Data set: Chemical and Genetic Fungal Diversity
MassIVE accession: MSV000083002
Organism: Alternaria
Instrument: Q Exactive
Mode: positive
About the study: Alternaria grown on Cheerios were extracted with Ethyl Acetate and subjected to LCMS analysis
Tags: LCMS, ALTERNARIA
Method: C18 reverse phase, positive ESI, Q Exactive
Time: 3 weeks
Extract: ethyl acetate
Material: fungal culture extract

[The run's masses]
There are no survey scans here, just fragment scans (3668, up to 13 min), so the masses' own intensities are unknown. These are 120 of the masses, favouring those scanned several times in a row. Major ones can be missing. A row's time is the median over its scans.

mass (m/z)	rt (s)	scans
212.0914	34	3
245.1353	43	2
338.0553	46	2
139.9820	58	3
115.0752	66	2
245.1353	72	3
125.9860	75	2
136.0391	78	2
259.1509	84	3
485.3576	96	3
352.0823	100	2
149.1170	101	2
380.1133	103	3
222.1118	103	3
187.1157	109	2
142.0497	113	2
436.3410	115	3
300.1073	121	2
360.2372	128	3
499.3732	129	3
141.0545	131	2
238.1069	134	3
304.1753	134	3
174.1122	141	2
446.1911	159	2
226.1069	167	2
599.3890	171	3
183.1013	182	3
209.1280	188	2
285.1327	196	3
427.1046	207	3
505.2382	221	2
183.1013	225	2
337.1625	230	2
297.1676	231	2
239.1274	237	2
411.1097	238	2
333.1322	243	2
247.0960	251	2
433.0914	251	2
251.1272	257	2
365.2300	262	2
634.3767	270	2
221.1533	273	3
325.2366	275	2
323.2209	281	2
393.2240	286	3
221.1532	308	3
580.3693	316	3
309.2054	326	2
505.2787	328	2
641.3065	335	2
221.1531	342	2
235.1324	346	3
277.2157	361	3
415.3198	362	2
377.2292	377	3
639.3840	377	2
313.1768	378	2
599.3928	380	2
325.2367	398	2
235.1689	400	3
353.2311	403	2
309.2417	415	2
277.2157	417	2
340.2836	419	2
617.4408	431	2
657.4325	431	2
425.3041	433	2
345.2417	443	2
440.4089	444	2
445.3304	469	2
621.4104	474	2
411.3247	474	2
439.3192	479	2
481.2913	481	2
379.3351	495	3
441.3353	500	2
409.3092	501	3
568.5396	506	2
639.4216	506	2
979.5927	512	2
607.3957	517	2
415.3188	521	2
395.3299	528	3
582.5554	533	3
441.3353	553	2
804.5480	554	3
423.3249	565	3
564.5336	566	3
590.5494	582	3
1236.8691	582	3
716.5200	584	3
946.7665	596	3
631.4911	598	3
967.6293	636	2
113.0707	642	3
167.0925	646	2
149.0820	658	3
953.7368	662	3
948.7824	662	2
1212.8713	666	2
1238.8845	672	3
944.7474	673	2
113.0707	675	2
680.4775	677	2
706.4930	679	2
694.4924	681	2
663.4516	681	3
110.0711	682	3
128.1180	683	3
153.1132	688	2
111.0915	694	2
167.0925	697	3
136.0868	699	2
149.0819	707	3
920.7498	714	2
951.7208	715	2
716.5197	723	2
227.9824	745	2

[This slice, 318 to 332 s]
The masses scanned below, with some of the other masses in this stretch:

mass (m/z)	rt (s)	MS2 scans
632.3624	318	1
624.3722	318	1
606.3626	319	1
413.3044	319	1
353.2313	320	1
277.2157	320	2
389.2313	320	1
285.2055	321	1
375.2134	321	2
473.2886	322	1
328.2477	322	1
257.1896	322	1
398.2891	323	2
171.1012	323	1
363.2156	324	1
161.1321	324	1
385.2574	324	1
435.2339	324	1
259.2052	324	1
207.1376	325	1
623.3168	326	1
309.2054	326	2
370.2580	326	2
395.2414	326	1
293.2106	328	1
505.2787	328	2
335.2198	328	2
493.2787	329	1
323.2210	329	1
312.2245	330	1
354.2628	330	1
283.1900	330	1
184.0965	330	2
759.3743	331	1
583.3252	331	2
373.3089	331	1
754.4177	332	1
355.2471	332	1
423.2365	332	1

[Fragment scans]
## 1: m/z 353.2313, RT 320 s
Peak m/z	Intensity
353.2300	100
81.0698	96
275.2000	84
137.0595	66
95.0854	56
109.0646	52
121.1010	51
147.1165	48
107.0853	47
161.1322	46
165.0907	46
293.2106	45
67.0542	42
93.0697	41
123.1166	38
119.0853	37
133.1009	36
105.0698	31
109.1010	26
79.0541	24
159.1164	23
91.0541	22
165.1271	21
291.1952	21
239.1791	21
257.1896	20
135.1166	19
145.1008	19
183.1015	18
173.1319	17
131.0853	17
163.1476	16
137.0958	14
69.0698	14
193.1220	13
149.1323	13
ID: Ion C20H33O5+, likely [M+H]+ of C20H32O5; structure open.
Peak formulas, by exact mass:
m/z 67.0542 C5H7+
m/z 69.0698 C5H9+
m/z 79.0541 C6H7+
m/z 81.0698 C6H9+
m/z 91.0541 C7H7+
m/z 93.0697 C7H9+
m/z 95.0854 C7H11+
m/z 105.0698 C8H9+
m/z 107.0853 C8H11+
m/z 109.0646 C7H9O+
m/z 109.1010 C8H13+
m/z 119.0853 C9H11+
m/z 123.1166 C9H15+
m/z 131.0853 C10H11+
m/z 133.1009 C10H13+
m/z 135.1166 C10H15+
m/z 137.0595 C8H9O2+
m/z 137.0958 C9H13O+
m/z 145.1008 C11H13+
m/z 147.1165 C11H15+
m/z 149.1323 C11H17+
m/z 159.1164 C12H15+ (loss of C8H18O5)
m/z 161.1322 C12H17+ (loss of C8H16O5)
m/z 163.1476 C12H19+ (loss of C8H14O5)
m/z 165.0907 C10H13O2+ (loss of C10H20O3)
m/z 165.1271 C11H17O+ (loss of C9H16O4)
m/z 173.1319 C13H17+ (loss of C7H16O5)
m/z 183.1015 C10H15O3+ (loss of C10H18O2)
m/z 193.1220 C12H17O2+ (loss of C8H16O3)
m/z 239.1791 C18H23+
m/z 257.1896 C18H25O+
m/z 275.2000 C18H27O2+ (loss of C2H6O3)
m/z 291.1952 C18H27O3+ (loss of C2H6O2)
m/z 293.2106 C18H29O3+ (loss of C2H4O2)
m/z 353.2300 C20H33O5+ precursor

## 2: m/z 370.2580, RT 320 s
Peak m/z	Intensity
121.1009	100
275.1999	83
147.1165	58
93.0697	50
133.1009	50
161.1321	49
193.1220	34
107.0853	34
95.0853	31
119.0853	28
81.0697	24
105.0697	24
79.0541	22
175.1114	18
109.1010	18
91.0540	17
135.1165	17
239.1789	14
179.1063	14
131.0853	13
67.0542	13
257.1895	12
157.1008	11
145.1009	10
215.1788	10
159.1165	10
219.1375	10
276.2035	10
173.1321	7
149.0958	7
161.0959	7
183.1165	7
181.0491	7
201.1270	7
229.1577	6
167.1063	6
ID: Ion C20H36NO5+, likely [M+NH4]+ of C20H32O5; structure open.
Peak formulas, by exact mass:
m/z 67.0542 C5H7+
m/z 79.0541 C6H7+
m/z 81.0697 C6H9+
m/z 91.0540 C7H7+
m/z 93.0697 C7H9+
m/z 95.0853 C7H11+
m/z 105.0697 C8H9+
m/z 107.0853 C8H11+
m/z 109.1010 C8H13+
m/z 119.0853 C9H11+
m/z 131.0853 C10H11+
m/z 133.1009 C10H13+
m/z 135.1165 C10H15+
m/z 145.1009 C11H13+
m/z 147.1165 C11H15+
m/z 149.0958 C10H13O+
m/z 157.1008 C12H13+
m/z 159.1165 C12H15+
m/z 161.0959 C11H13O+
m/z 161.1321 C12H17+
m/z 167.1063 C10H15O2+
m/z 173.1321 C13H17+
m/z 175.1114 C12H15O+
m/z 179.1063 C11H15O2+ (loss of C9H21NO3)
m/z 181.0491 C9H9O4+
m/z 183.1165 C14H15+
m/z 193.1220 C12H17O2+ (loss of C8H19NO3)
m/z 201.1270 C14H17O+
m/z 239.1789 C18H23+
m/z 257.1895 C18H25O+
m/z 275.1999 C18H27O2+

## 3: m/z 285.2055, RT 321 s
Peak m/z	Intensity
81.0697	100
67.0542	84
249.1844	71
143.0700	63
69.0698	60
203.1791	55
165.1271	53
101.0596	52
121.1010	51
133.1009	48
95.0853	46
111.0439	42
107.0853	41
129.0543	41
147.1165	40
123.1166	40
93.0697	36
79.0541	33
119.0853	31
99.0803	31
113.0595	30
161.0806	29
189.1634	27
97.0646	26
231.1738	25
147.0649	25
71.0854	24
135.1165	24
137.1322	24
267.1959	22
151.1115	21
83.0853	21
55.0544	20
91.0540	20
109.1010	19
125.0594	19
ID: Composition C16H29O4+; not identified further.
Peak formulas, by exact mass:
m/z 55.0544 C4H7+
m/z 67.0542 C5H7+
m/z 69.0698 C5H9+
m/z 71.0854 C5H11+
m/z 79.0541 C6H7+
m/z 81.0697 C6H9+
m/z 83.0853 C6H11+
m/z 91.0540 C7H7+
m/z 93.0697 C7H9+ (loss of C9H20O4)
m/z 95.0853 C7H11+ (loss of C9H18O4)
m/z 97.0646 C6H9O+ (loss of C10H20O3)
m/z 99.0803 C6H11O+ (loss of C10H18O3)
m/z 101.0596 C5H9O2+ (loss of C11H20O2)
m/z 107.0853 C8H11+ (loss of C8H18O4)
m/z 109.1010 C8H13+ (loss of C8H16O4)
m/z 111.0439 C6H7O2+ (loss of C10H22O2)
m/z 113.0595 C6H9O2+ (loss of C10H20O2)
m/z 119.0853 C9H11+
m/z 123.1166 C9H15+ (loss of C7H14O4)
m/z 125.0594 C7H9O2+ (loss of C9H20O2)
m/z 129.0543 C6H9O3+ (loss of C10H20O)
m/z 133.1009 C10H13+
m/z 135.1165 C10H15+ (loss of C6H14O4)
m/z 137.1322 C10H17+ (loss of C6H12O4)
m/z 143.0700 C7H11O3+ (loss of C9H18O)
m/z 147.0649 C6H11O4+ (loss of C10H18)
m/z 147.1165 C11H15+
m/z 151.1115 C10H15O+ (loss of C6H14O3)
m/z 161.0806 C7H13O4+ (loss of C9H16)
m/z 165.1271 C11H17O+ (loss of C5H12O3)
m/z 189.1634 C14H21+
m/z 203.1791 C15H23+
m/z 231.1738 C16H23O+ (loss of 3 H2O)
m/z 249.1844 C16H25O2+ (loss of 2 H2O)
m/z 267.1959 C16H27O3+ (loss of H2O)

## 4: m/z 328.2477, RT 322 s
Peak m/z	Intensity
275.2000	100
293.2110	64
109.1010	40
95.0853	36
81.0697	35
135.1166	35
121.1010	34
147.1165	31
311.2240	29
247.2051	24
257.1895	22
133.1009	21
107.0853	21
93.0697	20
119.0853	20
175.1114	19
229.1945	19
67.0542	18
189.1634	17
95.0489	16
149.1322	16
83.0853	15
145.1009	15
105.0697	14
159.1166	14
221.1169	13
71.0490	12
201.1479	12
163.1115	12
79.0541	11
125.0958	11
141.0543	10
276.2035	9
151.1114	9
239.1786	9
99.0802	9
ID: Composition C18H34NO4+; not identified further.
Peak formulas, by exact mass:
m/z 67.0542 C5H7+
m/z 71.0490 C4H7O+
m/z 79.0541 C6H7+
m/z 81.0697 C6H9+
m/z 83.0853 C6H11+
m/z 93.0697 C7H9+
m/z 95.0489 C6H7O+
m/z 95.0853 C7H11+
m/z 99.0802 C6H11O+
m/z 105.0697 C8H9+
m/z 107.0853 C8H11+
m/z 109.1010 C8H13+
m/z 119.0853 C9H11+
m/z 125.0958 C8H13O+
m/z 133.1009 C10H13+
m/z 135.1166 C10H15+ (loss of C8H19NO4)
m/z 141.0543 C7H9O3+ (loss of C11H25NO)
m/z 145.1009 C11H13+
m/z 147.1165 C11H15+
m/z 149.1322 C11H17+ (loss of C7H17NO4)
m/z 151.1114 C10H15O+ (loss of C8H19NO3)
m/z 159.1166 C12H15+
m/z 163.1115 C11H15O+
m/z 175.1114 C12H15O+
m/z 201.1479 C11H21O3+ (loss of C7H13NO)
m/z 229.1945 C17H25+
m/z 239.1786 C18H23+
m/z 247.2051 C17H27O+
m/z 257.1895 C18H25O+
m/z 275.2000 C18H27O2+ (loss of 2 H2O + NH3)
m/z 293.2110 C18H29O3+ (loss of H2O + NH3)

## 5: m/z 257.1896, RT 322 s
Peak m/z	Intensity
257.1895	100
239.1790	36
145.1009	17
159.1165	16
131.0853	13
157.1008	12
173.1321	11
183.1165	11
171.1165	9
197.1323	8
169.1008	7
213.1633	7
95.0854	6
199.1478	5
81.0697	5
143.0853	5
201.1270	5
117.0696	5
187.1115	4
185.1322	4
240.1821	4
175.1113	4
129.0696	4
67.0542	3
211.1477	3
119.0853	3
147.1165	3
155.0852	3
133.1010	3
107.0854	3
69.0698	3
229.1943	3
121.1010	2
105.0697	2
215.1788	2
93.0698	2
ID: Composition C18H25O+; not identified further.
Peak formulas, by exact mass:
m/z 67.0542 C5H7+ (loss of C13H18O)
m/z 69.0698 C5H9+ (loss of C13H16O)
m/z 81.0697 C6H9+ (loss of C12H16O)
m/z 93.0698 C7H9+ (loss of C11H16O)
m/z 95.0854 C7H11+ (loss of C11H14O)
m/z 105.0697 C8H9+ (loss of C10H16O)
m/z 107.0854 C8H11+ (loss of C10H14O)
m/z 117.0696 C9H9+ (loss of C9H16O)
m/z 119.0853 C9H11+ (loss of C9H14O)
m/z 129.0696 C10H9+ (loss of C8H16O)
m/z 131.0853 C10H11+ (loss of C8H14O)
m/z 133.1010 C10H13+ (loss of C8H12O)
m/z 143.0853 C11H11+ (loss of C7H14O)
m/z 145.1009 C11H13+ (loss of C7H12O)
m/z 147.1165 C11H15+ (loss of C7H10O)
m/z 155.0852 C12H11+ (loss of C6H14O)
m/z 157.1008 C12H13+ (loss of C6H12O)
m/z 159.1165 C12H15+ (loss of C6H10O)
m/z 169.1008 C13H13+ (loss of C5H12O)
m/z 171.1165 C13H15+ (loss of C5H10O)
m/z 173.1321 C13H17+ (loss of C5H8O)
m/z 175.1113 C12H15O+ (loss of C6H10)
m/z 183.1165 C14H15+ (loss of C4H10O)
m/z 185.1322 C14H17+ (loss of C4H8O)
m/z 187.1115 C13H15O+ (loss of C5H10)
m/z 197.1323 C15H17+ (loss of C3H8O)
m/z 199.1478 C15H19+ (loss of C3H6O)
m/z 201.1270 C14H17O+ (loss of C4H8)
m/z 211.1477 C16H19+ (loss of C2H6O)
m/z 213.1633 C16H21+ (loss of C2H4O)
m/z 215.1788 C16H23+ (loss of C2H2O)
m/z 229.1943 C17H25+ (loss of CO)
m/z 239.1790 C18H23+ (loss of H2O)
m/z 257.1895 C18H25O+ precursor

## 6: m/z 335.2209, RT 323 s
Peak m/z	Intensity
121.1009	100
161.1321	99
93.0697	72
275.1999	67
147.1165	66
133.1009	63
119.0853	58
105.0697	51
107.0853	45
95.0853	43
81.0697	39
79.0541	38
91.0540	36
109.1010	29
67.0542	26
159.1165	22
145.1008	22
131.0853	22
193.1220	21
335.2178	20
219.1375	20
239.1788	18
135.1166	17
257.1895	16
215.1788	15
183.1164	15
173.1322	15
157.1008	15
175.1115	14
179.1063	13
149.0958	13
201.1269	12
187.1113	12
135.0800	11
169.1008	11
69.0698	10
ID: Appears at about the same time as scan 2, and the two masses fit one molecule, C20H32O5, as [M+NH4]+ there and [M+H-H2O]+ here. The ion is then C20H31O4+.
Peak formulas, by exact mass:
m/z 67.0542 C5H7+
m/z 69.0698 C5H9+
m/z 79.0541 C6H7+
m/z 81.0697 C6H9+
m/z 91.0540 C7H7+
m/z 93.0697 C7H9+
m/z 95.0853 C7H11+
m/z 105.0697 C8H9+
m/z 107.0853 C8H11+
m/z 109.1010 C8H13+
m/z 119.0853 C9H11+
m/z 131.0853 C10H11+
m/z 133.1009 C10H13+
m/z 135.0800 C9H11O+
m/z 135.1166 C10H15+
m/z 145.1008 C11H13+ (loss of C9H18O4)
m/z 147.1165 C11H15+ (loss of C9H16O4)
m/z 149.0958 C10H13O+ (loss of C10H18O3)
m/z 157.1008 C12H13+ (loss of C8H18O4)
m/z 159.1165 C12H15+ (loss of C8H16O4)
m/z 161.1321 C12H17+ (loss of C8H14O4)
m/z 169.1008 C13H13+
m/z 173.1322 C13H17+ (loss of C7H14O4)
m/z 175.1115 C12H15O+ (loss of C8H16O3)
m/z 179.1063 C11H15O2+ (loss of C9H16O2)
m/z 183.1164 C14H15+
m/z 187.1113 C13H15O+ (loss of C7H16O3)
m/z 193.1220 C12H17O2+ (loss of C8H14O2)
m/z 201.1269 C14H17O+ (loss of C6H14O3)
m/z 215.1788 C16H23+ (loss of C4H8O4)
m/z 219.1375 C14H19O2+ (loss of C6H12O2)
m/z 239.1788 C18H23+
m/z 257.1895 C18H25O+ (loss of C2H6O3)
m/z 275.1999 C18H27O2+ (loss of C2H4O2)
m/z 335.2178 C20H31O4+ precursor

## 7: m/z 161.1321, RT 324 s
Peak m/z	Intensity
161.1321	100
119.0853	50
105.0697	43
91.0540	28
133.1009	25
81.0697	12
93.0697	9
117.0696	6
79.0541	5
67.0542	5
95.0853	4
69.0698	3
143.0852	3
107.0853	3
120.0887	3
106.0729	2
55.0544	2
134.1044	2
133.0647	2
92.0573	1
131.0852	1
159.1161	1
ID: Composition C12H17+; not identified further.
Peak formulas, by exact mass:
m/z 67.0542 C5H7+ (loss of C7H10)
m/z 69.0698 C5H9+ (loss of C7H8)
m/z 79.0541 C6H7+ (loss of C6H10)
m/z 81.0697 C6H9+ (loss of C6H8)
m/z 91.0540 C7H7+ (loss of C5H10)
m/z 93.0697 C7H9+ (loss of C5H8)
m/z 95.0853 C7H11+ (loss of C5H6)
m/z 105.0697 C8H9+ (loss of C4H8)
m/z 107.0853 C8H11+ (loss of C4H6)
m/z 117.0696 C9H9+ (loss of C3H8)
m/z 119.0853 C9H11+ (loss of C3H6)
m/z 133.1009 C10H13+ (loss of C2H4)
m/z 161.1321 C12H17+ precursor

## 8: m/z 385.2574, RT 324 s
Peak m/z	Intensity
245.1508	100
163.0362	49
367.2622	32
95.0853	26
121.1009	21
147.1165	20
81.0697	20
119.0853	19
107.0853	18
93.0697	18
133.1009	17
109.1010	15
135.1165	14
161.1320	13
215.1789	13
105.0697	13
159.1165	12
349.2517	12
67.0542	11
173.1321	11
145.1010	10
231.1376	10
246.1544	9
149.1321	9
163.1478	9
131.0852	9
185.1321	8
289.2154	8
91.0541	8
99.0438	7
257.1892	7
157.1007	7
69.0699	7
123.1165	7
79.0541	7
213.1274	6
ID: Best ion formula, uncertain: C21H37O6+. This ion alone may not settle the call.
Peak formulas, by exact mass:
m/z 67.0542 C5H7+
m/z 69.0699 C5H9+
m/z 79.0541 C6H7+
m/z 81.0697 C6H9+
m/z 91.0541 C7H7+
m/z 93.0697 C7H9+
m/z 95.0853 C7H11+
m/z 99.0438 C5H7O2+
m/z 105.0697 C8H9+
m/z 107.0853 C8H11+
m/z 109.1010 C8H13+
m/z 119.0853 C9H11+
m/z 123.1165 C9H15+
m/z 131.0852 C10H11+
m/z 133.1009 C10H13+
m/z 135.1165 C10H15+
m/z 145.1010 C11H13+
m/z 147.1165 C11H15+
m/z 149.1321 C11H17+
m/z 157.1007 C12H13+
m/z 159.1165 C12H15+
m/z 161.1320 C12H17+
m/z 163.1478 C12H19+
m/z 173.1321 C13H17+
m/z 185.1321 C14H17+
m/z 257.1892 C18H25O+
m/z 289.2154 C19H29O2+

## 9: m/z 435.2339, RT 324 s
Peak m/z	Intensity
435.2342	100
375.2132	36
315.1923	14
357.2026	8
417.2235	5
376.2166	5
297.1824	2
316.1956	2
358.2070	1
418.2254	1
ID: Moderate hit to Grayanotoxin I, CC(=O)OC1C2CCC3C(C)(O)C4CC(O)C(C)(C)C4(O)C(O)CC13CC2(C)O; C22H36O7 as [M+Na]+. The formula is firmer than the structure.
Peak formulas, by exact mass:
m/z 357.2026 C20H30NaO4+ (loss of C2H6O3)
m/z 375.2132 C20H32NaO5+ (loss of C2H4O2)
m/z 417.2235 C22H34NaO6+ (loss of H2O)
m/z 435.2342 C22H36NaO7+ precursor

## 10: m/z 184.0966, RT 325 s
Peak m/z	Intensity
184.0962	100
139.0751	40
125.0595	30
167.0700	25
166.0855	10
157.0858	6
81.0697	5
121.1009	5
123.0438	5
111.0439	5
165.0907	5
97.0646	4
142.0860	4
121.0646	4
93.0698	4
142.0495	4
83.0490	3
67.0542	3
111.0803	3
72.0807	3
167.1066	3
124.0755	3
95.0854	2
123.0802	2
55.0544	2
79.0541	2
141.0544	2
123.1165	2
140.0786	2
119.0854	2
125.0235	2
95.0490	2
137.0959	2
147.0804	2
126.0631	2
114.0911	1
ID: Composition C9H14NO3+; not identified further.
Peak formulas, by exact mass:
m/z 55.0544 C4H7+ (loss of C5H7NO3)
m/z 67.0542 C5H7+ (loss of C4H7NO3)
m/z 72.0807 C4H10N+ (loss of C5H4O3)
m/z 79.0541 C6H7+ (loss of C3H7NO3)
m/z 81.0697 C6H9+ (loss of C3H5NO3)
m/z 83.0490 C5H7O+ (loss of C4H7NO2)
m/z 93.0698 C7H9+ (loss of C2H5NO3)
m/z 95.0490 C6H7O+ (loss of C3H7NO2)
m/z 95.0854 C7H11+ (loss of C2H3NO3)
m/z 97.0646 C6H9O+ (loss of C3H5NO2)
m/z 111.0439 C6H7O2+ (loss of C3H7NO)
m/z 111.0803 C7H11O+ (loss of C2H3NO2)
m/z 121.0646 C8H9O+ (loss of CH5NO2)
m/z 123.0438 C7H7O2+ (loss of C2H7NO)
m/z 123.0802 C8H11O+ (loss of CH3NO2)
m/z 124.0755 C7H10NO+ (loss of C2H4O2)
m/z 125.0235 C6H5O3+ (loss of C3H9N)
m/z 125.0595 C7H9O2+ (loss of C2H5NO)
m/z 139.0751 C8H11O2+ (loss of CH3NO)
m/z 141.0544 C7H9O3+ (loss of C2H5N)
m/z 142.0495 C6H8NO3+ (loss of C3H6)
m/z 142.0860 C7H12NO2+ (loss of C2H2O)
m/z 157.0858 C8H13O3+ (loss of HCN)
m/z 166.0855 C9H12NO2+ (loss of H2O)
m/z 167.0700 C9H11O3+ (loss of NH3)
m/z 184.0962 C9H14NO3+ precursor

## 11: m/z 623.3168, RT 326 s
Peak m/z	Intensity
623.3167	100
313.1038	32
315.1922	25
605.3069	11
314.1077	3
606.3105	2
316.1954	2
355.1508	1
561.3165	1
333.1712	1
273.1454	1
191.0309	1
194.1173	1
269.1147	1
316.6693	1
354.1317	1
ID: Neutral losses: H2O to 605.3069.

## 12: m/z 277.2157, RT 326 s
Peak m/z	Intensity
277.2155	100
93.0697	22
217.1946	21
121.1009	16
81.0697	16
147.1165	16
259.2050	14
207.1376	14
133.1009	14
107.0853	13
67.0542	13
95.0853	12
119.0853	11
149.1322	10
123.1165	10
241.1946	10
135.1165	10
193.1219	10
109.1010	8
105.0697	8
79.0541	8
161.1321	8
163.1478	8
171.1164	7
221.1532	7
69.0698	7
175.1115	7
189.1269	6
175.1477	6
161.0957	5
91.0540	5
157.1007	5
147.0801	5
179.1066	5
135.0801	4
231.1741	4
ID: Composition C18H29O2+; not identified further.
Peak formulas, by exact mass:
m/z 67.0542 C5H7+
m/z 69.0698 C5H9+
m/z 79.0541 C6H7+ (loss of C12H22O2)
m/z 81.0697 C6H9+ (loss of C12H20O2)
m/z 91.0540 C7H7+ (loss of C11H22O2)
m/z 93.0697 C7H9+ (loss of C11H20O2)
m/z 95.0853 C7H11+ (loss of C11H18O2)
m/z 105.0697 C8H9+ (loss of C10H20O2)
m/z 107.0853 C8H11+ (loss of C10H18O2)
m/z 109.1010 C8H13+ (loss of C10H16O2)
m/z 119.0853 C9H11+ (loss of C9H18O2)
m/z 123.1165 C9H15+ (loss of C9H14O2)
m/z 133.1009 C10H13+ (loss of C8H16O2)
m/z 135.0801 C9H11O+ (loss of C9H18O)
m/z 135.1165 C10H15+ (loss of C8H14O2)
m/z 147.0801 C10H11O+ (loss of C8H18O)
m/z 147.1165 C11H15+ (loss of C7H14O2)
m/z 149.1322 C11H17+ (loss of C7H12O2)
m/z 161.0957 C11H13O+ (loss of C7H16O)
m/z 161.1321 C12H17+ (loss of C6H12O2)
m/z 163.1478 C12H19+ (loss of C6H10O2)
m/z 175.1115 C12H15O+ (loss of C6H14O)
m/z 175.1477 C13H19+ (loss of C5H10O2)
m/z 179.1066 C11H15O2+ (loss of C7H14)
m/z 189.1269 C13H17O+ (loss of C5H12O)
m/z 193.1219 C12H17O2+ (loss of C6H12)
m/z 207.1376 C13H19O2+ (loss of C5H10)
m/z 217.1946 C16H25+ (loss of C2H4O2)
m/z 221.1532 C14H21O2+ (loss of C4H8)
m/z 231.1741 C16H23O+ (loss of C2H6O)
m/z 241.1946 C18H25+ (loss of 2 H2O)
m/z 259.2050 C18H27O+ (loss of H2O)
m/z 277.2155 C18H29O2+ precursor

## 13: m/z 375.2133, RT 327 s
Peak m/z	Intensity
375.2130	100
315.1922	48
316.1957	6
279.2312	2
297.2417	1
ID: Elutes with scan 1, and together they fit one molecule, C20H32O5, as [M+H]+ there and [M+Na]+ here. So this ion is probably C20H32NaO5+.
Peak formulas, by exact mass:
m/z 279.2312 C18H31O2+ (loss of C2HNaO3)
m/z 315.1922 C18H28NaO3+ (loss of C2H4O2)
m/z 375.2130 C20H32NaO5+ precursor

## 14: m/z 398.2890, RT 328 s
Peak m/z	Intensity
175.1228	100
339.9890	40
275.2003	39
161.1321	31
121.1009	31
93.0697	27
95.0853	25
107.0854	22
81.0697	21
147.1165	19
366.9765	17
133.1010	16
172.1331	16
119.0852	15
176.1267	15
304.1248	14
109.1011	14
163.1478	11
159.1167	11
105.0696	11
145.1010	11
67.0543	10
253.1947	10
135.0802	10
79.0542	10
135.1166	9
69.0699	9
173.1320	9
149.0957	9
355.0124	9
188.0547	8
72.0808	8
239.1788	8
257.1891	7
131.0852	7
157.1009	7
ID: Composition C22H40NO5+; not identified further.
Peak formulas, by exact mass:
m/z 67.0543 C5H7+
m/z 69.0699 C5H9+
m/z 79.0542 C6H7+
m/z 81.0697 C6H9+
m/z 93.0697 C7H9+
m/z 95.0853 C7H11+
m/z 105.0696 C8H9+
m/z 107.0854 C8H11+
m/z 109.1011 C8H13+
m/z 119.0852 C9H11+
m/z 131.0852 C10H11+
m/z 133.1010 C10H13+
m/z 135.0802 C9H11O+
m/z 135.1166 C10H15+
m/z 145.1010 C11H13+
m/z 147.1165 C11H15+
m/z 149.0957 C10H13O+
m/z 157.1009 C12H13+
m/z 159.1167 C12H15+
m/z 161.1321 C12H17+
m/z 163.1478 C12H19+
m/z 172.1331 C9H18NO2+
m/z 173.1320 C13H17+
m/z 188.0547 C7H10NO5+
m/z 253.1947 C19H25+

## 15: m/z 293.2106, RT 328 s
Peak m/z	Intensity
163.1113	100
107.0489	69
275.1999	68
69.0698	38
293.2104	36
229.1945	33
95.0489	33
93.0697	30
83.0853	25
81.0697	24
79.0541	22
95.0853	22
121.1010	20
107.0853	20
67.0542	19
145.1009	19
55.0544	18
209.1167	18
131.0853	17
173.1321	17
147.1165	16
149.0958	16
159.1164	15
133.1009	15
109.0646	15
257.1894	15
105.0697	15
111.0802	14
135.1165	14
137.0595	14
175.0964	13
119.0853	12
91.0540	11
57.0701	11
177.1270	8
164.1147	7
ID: Composition C18H29O3+; not identified further. Class: Fatty Acyls.
Peak formulas, by exact mass:
m/z 55.0544 C4H7+
m/z 57.0701 C4H9+
m/z 67.0542 C5H7+
m/z 69.0698 C5H9+
m/z 79.0541 C6H7+
m/z 81.0697 C6H9+
m/z 83.0853 C6H11+
m/z 91.0540 C7H7+
m/z 93.0697 C7H9+
m/z 95.0489 C6H7O+ (loss of C12H22O2)
m/z 95.0853 C7H11+ (loss of C11H18O3)
m/z 105.0697 C8H9+ (loss of C10H20O3)
m/z 107.0489 C7H7O+ (loss of C11H22O2)
m/z 107.0853 C8H11+ (loss of C10H18O3)
m/z 109.0646 C7H9O+ (loss of C11H20O2)
m/z 111.0802 C7H11O+ (loss of C11H18O2)
m/z 119.0853 C9H11+ (loss of C9H18O3)
m/z 131.0853 C10H11+ (loss of C8H18O3)
m/z 133.1009 C10H13+ (loss of C8H16O3)
m/z 135.1165 C10H15+ (loss of C8H14O3)
m/z 137.0595 C8H9O2+ (loss of C10H20O)
m/z 145.1009 C11H13+ (loss of C7H16O3)
m/z 147.1165 C11H15+ (loss of C7H14O3)
m/z 149.0958 C10H13O+ (loss of C8H16O2)
m/z 159.1164 C12H15+ (loss of C6H14O3)
m/z 163.1113 C11H15O+ (loss of C7H14O2)
m/z 173.1321 C13H17+ (loss of C5H12O3)
m/z 177.1270 C12H17O+ (loss of C6H12O2)
m/z 209.1167 C12H17O3+ (loss of C6H12)
m/z 229.1945 C17H25+ (loss of CH2O2 + H2O)
m/z 257.1894 C18H25O+ (loss of 2 H2O)
m/z 275.1999 C18H27O2+ (loss of H2O)
m/z 293.2104 C18H29O3+ precursor

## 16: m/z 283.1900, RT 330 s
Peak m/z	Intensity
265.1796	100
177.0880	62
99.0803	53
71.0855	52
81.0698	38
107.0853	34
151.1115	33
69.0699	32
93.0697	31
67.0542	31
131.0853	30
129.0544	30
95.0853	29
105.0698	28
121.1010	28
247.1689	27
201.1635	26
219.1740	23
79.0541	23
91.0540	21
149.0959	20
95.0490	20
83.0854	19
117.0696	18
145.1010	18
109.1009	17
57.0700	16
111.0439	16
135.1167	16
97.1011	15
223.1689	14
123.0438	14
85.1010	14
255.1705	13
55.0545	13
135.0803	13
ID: Neutral losses: H2O to 265.1796, 2 H2O to 247.1689, C2H4O2 to 223.1689, CH2O2 + H2O to 219.1740. Small ions: 151.1115 C10H15O+, 149.0959 C10H13O+, 135.1167 C10H15+, 135.0803 C9H11O+, 129.0544 C6H9O3+, 123.0438 C7H7O2+, 111.0439 C6H7O2+, 109.1009 C8H13+, 107.0853 C8H11+, 105.0698 C8H9+, 99.0803 C6H11O+, 97.1011 C7H13+, 95.0853 C7H11+, 95.0490 C6H7O+, 93.0697 C7H9+, 91.0540 C7H7+, 85.1010 C6H13+, 83.0854 C6H11+, 81.0698 C6H9+, 79.0541 C6H7+, 71.0855 C5H11+, 69.0699 C5H9+, 67.0542 C5H7+, 57.0700 C4H9+, 55.0545 C4H7+. Possible markers: 91.0540 (benzyl or tropylium).

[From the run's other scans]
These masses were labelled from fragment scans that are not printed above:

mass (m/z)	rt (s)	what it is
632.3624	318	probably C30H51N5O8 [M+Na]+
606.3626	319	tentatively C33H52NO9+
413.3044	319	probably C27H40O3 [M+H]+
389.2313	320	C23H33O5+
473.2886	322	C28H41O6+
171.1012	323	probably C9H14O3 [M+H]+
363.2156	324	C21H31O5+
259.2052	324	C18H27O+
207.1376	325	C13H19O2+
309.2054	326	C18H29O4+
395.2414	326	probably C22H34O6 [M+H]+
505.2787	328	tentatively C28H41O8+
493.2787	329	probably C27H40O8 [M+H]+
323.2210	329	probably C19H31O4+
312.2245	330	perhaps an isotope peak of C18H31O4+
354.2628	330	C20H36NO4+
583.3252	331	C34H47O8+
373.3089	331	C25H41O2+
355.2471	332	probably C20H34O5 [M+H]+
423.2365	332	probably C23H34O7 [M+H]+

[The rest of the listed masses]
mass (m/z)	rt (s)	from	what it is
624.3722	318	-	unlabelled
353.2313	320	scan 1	probably C20H32O5 [M+H]+
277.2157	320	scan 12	C18H29O2+
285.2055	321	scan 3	C16H29O4+
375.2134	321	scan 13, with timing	probably [M+Na]+ of the molecule that gives 353.2313 (C20H32O5)
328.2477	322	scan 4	C18H34NO4+
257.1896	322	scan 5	C18H25O+
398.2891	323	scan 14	C22H40NO5+
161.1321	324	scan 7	C12H17+
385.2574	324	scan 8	tentatively C21H37O6+
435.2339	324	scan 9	tentatively Grayanotoxin I or an isomer, C22H36O7 [M+Na]+
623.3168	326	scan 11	unlabelled
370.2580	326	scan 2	probably C20H32O5 [M+NH4]+
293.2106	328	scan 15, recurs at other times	C18H29O3+ (perhaps background, or a peak's tail)
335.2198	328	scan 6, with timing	probably [M+H-H2O]+ of the molecule that gives 370.2580 (C20H32O5)
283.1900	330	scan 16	unlabelled
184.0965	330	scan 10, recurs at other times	C9H14NO3+ (perhaps background, or a peak's tail)
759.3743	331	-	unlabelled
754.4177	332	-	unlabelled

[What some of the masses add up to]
- At 320 s, 2 masses probably come from one molecule, C20H32O5: 353.2313 [M+H]+ and 375.2134 [M+Na]+.
- At 326 s, 2 masses probably come from one molecule, C20H32O5: 370.2580 [M+NH4]+ and 335.2198 [M+H-H2O]+.